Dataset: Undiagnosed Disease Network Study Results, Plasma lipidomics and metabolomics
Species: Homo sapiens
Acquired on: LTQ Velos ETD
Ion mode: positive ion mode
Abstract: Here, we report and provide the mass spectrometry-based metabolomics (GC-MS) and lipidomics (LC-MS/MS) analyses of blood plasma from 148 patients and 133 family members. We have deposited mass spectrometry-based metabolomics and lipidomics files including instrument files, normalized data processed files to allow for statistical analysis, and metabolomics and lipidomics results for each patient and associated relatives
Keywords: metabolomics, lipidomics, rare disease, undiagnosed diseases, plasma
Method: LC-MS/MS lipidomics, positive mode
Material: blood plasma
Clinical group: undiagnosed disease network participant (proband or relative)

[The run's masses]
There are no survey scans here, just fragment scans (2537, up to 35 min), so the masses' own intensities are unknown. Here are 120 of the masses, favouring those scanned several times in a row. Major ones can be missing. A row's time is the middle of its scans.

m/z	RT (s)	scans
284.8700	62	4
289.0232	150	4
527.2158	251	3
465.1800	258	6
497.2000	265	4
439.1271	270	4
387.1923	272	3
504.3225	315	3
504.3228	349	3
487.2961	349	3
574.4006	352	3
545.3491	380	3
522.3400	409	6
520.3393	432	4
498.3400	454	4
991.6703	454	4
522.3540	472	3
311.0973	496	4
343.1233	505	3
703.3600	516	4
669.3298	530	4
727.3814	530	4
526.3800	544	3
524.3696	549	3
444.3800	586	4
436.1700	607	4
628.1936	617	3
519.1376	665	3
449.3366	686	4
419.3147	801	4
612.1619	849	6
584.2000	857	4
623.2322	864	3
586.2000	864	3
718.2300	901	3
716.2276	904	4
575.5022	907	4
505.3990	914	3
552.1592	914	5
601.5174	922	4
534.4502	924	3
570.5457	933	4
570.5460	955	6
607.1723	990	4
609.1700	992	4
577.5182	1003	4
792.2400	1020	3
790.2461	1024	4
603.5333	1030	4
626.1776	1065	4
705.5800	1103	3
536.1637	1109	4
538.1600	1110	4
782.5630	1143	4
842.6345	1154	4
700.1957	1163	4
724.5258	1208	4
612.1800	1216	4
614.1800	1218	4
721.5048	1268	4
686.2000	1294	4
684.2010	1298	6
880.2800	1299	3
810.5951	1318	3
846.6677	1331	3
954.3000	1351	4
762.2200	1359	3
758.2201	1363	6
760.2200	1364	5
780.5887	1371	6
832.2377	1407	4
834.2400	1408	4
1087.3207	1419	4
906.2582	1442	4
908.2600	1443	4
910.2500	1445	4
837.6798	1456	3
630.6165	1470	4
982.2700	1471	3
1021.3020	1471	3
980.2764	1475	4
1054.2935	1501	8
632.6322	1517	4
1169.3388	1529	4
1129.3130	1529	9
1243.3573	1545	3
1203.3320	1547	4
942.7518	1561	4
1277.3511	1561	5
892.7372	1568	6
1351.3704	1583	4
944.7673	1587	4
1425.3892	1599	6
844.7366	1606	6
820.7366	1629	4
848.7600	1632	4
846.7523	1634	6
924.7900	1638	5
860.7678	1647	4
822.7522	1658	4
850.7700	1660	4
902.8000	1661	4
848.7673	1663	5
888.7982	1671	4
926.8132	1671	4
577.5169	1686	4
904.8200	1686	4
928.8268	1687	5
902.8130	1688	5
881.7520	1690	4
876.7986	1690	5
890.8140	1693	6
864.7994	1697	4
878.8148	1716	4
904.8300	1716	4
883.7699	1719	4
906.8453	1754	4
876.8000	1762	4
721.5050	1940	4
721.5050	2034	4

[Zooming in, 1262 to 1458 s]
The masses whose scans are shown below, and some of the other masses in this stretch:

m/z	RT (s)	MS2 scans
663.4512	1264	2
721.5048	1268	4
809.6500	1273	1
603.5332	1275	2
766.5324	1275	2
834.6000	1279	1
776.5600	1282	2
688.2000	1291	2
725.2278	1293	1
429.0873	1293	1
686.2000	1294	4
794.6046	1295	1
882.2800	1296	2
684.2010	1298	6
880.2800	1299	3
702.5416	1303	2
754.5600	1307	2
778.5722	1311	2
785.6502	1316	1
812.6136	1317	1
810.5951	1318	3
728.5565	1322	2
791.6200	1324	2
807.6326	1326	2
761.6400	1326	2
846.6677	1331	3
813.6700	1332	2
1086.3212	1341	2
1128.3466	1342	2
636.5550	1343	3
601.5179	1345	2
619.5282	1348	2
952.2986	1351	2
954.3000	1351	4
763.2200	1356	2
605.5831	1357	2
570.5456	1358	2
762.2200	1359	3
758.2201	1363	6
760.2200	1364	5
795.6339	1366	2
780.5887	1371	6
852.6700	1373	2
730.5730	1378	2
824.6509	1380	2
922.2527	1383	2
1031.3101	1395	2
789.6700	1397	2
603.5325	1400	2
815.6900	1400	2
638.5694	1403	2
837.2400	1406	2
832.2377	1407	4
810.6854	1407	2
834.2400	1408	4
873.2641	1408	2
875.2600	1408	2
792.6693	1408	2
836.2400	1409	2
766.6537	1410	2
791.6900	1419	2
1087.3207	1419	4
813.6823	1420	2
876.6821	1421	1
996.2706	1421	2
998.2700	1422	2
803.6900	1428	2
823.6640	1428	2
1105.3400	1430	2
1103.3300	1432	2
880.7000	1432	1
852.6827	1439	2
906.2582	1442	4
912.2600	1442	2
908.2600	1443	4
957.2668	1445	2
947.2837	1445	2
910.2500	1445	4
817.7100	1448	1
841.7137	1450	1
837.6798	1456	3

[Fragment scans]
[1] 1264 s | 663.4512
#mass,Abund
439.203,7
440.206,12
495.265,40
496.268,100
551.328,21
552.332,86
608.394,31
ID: [M+H]+ of C42H63O4P, probably Tris(2,4-di-tert-butylphenyl)phosphate, CC(C)(C)c1ccc(OP(=O)(Oc2ccc(C(C)(C)C)cc2C(C)(C)C)Oc2ccc(C(C)(C)C)cc2C(C)(C)C)c(C(C)(C)C)c1.

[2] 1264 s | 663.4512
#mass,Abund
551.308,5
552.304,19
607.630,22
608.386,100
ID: Ion formula C42H64O4P+; adduct and structure open. This scan alone may not settle the call. Some main peaks are unassigned, so the spectrum may be mixed.

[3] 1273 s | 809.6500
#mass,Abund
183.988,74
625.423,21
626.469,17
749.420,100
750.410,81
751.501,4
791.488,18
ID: Best ion formula, uncertain: C47H90N2O6P+. This scan alone may not settle the call. Some main peaks are unassigned, so the spectrum may be mixed.

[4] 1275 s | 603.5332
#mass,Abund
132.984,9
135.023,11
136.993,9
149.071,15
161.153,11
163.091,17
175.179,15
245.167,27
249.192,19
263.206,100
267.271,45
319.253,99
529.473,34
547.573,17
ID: Best ion formula, uncertain: C39H71O4+. This scan alone may not settle the call. Some main peaks are unassigned, so the spectrum may be mixed.

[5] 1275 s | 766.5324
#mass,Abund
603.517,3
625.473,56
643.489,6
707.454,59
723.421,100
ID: Best ion formula, uncertain: C41H78NNaO8P+.

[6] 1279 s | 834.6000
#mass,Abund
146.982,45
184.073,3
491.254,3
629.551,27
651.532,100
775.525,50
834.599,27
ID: Best ion formula, uncertain: C46H86NNaO8P+. Confidence 0.59. Class: Glycerophospholipids.

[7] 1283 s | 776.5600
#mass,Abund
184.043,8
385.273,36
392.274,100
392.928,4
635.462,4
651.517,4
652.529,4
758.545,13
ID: Best ion formula, uncertain: C45H79NO7P+.

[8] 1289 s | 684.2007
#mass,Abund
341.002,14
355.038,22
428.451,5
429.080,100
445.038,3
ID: Likely siloxane background ion. This scan alone may not settle the call. Confidence 0.93.

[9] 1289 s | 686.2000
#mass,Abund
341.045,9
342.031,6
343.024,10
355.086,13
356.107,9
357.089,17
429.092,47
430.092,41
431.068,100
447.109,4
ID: Likely siloxane background ion. This scan alone may not settle the call. Confidence 0.93.

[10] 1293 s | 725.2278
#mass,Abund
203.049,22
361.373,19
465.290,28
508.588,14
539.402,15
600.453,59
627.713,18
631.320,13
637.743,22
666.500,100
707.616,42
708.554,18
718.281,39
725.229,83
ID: Best ion formula, uncertain: C33H41O18+. This scan alone may not settle the call. Some main peaks are unassigned, so the spectrum may be mixed.

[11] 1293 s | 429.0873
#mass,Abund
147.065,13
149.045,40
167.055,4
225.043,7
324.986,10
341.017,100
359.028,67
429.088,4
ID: Likely siloxane background ion. Confidence 0.95.

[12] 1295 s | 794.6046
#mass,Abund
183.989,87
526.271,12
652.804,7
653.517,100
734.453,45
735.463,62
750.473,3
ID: Best ion formula, uncertain: C46H85NO7P+. This scan alone may not settle the call.

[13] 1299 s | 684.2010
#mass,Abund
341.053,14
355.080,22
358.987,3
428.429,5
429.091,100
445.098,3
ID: Likely siloxane background ion. Confidence 0.95.

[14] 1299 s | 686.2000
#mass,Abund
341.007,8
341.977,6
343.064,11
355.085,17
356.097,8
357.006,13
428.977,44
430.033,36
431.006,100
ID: Likely siloxane background ion. This scan alone may not settle the call. Confidence 0.93.

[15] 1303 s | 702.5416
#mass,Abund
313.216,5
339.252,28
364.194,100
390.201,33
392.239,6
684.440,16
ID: Best ion formula, uncertain: C39H77NO7P+. This scan alone may not settle the call.

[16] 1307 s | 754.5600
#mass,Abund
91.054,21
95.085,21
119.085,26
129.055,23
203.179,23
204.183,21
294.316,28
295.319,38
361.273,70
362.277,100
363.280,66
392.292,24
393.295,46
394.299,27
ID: Fragments with one fitting formula: 129.055 C6H9O3+, 119.085 C9H11+, 95.085 C7H11+, 91.054 C7H7+. No formula scored well. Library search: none.

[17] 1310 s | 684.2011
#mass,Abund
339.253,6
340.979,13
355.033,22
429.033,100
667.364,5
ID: Likely siloxane background ion. This scan alone may not settle the call. Confidence 0.93.

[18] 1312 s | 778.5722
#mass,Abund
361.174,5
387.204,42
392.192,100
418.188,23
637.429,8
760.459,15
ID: Ion formula C45H81NO7P+; adduct and structure open. This scan alone may not settle the call.

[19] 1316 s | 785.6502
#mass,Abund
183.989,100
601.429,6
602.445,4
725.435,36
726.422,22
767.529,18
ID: Ion formula C45H90N2O6P+; adduct and structure open. This scan alone may not settle the call.

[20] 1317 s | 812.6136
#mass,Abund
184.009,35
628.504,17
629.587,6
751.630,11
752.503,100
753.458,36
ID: Best ion formula, uncertain: C46H87NO8P+. Some main peaks are unassigned, so the spectrum may be mixed.

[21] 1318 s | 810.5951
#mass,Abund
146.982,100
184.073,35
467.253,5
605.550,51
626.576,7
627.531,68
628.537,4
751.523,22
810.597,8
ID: Precursor loses C3H9N to 751.523. Ion formula C44H86NNaO8P+; adduct and structure open. This scan alone may not settle the call. Confidence 0.91.

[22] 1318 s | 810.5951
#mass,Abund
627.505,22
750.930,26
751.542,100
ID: Best ion formula, uncertain: C44H86NNaO8P+. This scan alone may not settle the call.

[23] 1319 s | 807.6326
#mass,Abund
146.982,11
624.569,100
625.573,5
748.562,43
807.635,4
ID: Precursor loses C3H9N to 748.562. A weak lead: SM 40:2;O2, C45H89N2O6P, [M+Na]+. Confidence 0.51.

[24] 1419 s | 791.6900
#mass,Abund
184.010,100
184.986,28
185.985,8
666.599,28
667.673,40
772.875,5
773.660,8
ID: Best ion formula, uncertain: C45H94N2O6P+. What was isolated is the M+2 isotope of that ion.

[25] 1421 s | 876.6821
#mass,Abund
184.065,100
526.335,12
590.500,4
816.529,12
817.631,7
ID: Best ion formula, uncertain: C52H95NO7P+. This scan alone may not settle the call. Confidence 0.75.

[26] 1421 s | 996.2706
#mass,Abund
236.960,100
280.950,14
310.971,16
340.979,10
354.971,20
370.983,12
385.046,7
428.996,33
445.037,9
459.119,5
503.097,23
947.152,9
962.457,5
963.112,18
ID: Likely siloxane background ion. This scan alone may not settle the call. Confidence 0.93.

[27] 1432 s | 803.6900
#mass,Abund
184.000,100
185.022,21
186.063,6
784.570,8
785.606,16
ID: Best ion formula, uncertain: C46H94N2O6P+. What was isolated is the M+2 isotope of that ion. Confidence 0.58.

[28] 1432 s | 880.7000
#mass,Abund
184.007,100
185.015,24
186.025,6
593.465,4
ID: Best ion formula, uncertain: C52H97NO7P+. What was isolated is the M+2 isotope of that ion. Confidence 0.61.

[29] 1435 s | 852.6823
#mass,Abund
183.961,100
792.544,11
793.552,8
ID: Ion formula C50H95NO7P+; adduct and structure open. This scan alone may not settle the call. Some main peaks are unassigned, so the spectrum may be mixed.

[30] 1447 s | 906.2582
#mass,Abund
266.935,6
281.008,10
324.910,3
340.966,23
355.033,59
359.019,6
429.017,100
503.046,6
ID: Likely siloxane background ion. This scan alone may not settle the call. Confidence 0.93.

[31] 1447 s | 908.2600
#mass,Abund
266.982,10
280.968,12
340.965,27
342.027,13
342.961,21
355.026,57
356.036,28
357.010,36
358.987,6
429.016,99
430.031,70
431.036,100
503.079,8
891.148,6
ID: Likely siloxane background ion. This scan alone may not settle the call. Confidence 0.93.

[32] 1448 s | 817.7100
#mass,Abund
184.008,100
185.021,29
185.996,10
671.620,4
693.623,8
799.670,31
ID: Best ion formula, uncertain: C47H98N2O6P+. This scan alone may not settle the call.

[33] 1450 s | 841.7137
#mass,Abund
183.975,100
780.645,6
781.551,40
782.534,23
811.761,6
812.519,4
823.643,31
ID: Ion formula C49H98N2O6P+; adduct and structure open. This scan alone may not settle the call.

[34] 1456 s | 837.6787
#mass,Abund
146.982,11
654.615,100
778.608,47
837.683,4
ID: Precursor loses C3H9N to 778.608. Likely the lipid SM 42:1;O2 (C47H95N2O6P, [M+Na]+). Confidence 0.83.

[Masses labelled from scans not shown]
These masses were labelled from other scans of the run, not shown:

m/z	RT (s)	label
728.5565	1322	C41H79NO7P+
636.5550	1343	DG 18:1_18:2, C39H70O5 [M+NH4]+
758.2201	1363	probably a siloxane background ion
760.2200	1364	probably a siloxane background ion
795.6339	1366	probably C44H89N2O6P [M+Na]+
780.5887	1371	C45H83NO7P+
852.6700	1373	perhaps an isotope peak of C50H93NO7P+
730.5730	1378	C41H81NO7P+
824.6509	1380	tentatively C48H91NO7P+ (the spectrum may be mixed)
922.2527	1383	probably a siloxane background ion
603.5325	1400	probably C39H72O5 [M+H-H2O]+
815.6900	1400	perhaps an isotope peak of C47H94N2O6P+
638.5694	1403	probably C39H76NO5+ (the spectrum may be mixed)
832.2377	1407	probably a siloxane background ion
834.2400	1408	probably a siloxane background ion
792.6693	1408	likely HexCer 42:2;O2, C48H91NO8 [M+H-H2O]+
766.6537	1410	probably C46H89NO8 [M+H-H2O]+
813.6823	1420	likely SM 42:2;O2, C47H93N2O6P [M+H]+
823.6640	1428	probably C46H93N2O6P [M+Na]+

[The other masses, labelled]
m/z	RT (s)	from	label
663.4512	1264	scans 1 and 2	likely Tris(2,4-di-tert-butylphenyl)phosphate, C42H63O4P [M+H]+, usually a lab contaminant
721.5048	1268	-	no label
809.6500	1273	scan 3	tentatively C47H90N2O6P+ (the spectrum may be mixed)
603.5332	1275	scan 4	tentatively C39H71O4+ (the spectrum may be mixed)
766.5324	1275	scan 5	tentatively C41H78NNaO8P+
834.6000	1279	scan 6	tentatively C46H86NNaO8P+
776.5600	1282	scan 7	tentatively C45H79NO7P+
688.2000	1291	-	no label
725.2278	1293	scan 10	tentatively C33H41O18+ (the spectrum may be mixed)
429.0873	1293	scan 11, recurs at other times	probably a siloxane background ion (perhaps background, or a peak's tail)
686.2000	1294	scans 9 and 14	probably a siloxane background ion
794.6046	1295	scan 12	tentatively C46H85NO7P+
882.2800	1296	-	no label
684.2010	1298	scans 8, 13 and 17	probably a siloxane background ion
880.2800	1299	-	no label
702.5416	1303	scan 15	tentatively C39H77NO7P+
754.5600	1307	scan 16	no label
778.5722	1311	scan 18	probably C45H81NO7P+
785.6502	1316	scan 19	probably C45H90N2O6P+
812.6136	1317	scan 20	tentatively C46H87NO8P+ (the spectrum may be mixed)
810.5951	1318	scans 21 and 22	probably C44H86NNaO8P+
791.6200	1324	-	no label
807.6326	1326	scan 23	tentatively SM 40:2;O2, C45H89N2O6P [M+Na]+
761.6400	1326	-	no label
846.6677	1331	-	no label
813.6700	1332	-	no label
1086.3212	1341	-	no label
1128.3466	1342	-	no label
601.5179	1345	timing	probably [M+H-H2O]+ of the molecule that gives 636.5550 (DG 18:1_18:2)
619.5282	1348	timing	probably [M+H]+ of the molecule that gives 636.5550 (DG 18:1_18:2)
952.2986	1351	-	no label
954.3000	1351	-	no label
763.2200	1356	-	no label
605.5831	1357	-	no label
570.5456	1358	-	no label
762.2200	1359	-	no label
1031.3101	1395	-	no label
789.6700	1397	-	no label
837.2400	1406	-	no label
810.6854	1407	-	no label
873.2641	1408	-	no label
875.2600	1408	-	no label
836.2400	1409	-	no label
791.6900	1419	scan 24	perhaps an isotope peak of C45H94N2O6P+
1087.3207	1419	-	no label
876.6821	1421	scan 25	tentatively C52H95NO7P+
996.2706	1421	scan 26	probably a siloxane background ion
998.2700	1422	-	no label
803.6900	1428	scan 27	perhaps an isotope peak of C46H94N2O6P+
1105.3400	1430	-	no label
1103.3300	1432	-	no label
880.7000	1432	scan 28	perhaps an isotope peak of C52H97NO7P+
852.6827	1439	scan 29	probably C50H95NO7P+ (the spectrum may be mixed)
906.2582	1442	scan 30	probably a siloxane background ion
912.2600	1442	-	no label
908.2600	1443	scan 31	probably a siloxane background ion
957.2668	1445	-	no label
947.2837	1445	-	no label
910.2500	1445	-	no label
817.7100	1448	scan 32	tentatively C47H98N2O6P+
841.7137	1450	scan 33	probably C49H98N2O6P+
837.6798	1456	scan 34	likely SM 42:1;O2, C47H95N2O6P [M+Na]+

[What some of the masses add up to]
- At 1343 s, 3 masses probably come from one molecule, DG 18:1_18:2 (C39H70O5): 636.5550 [M+NH4]+, 619.5282 [M+H]+ and 601.5179 [M+H-H2O]+.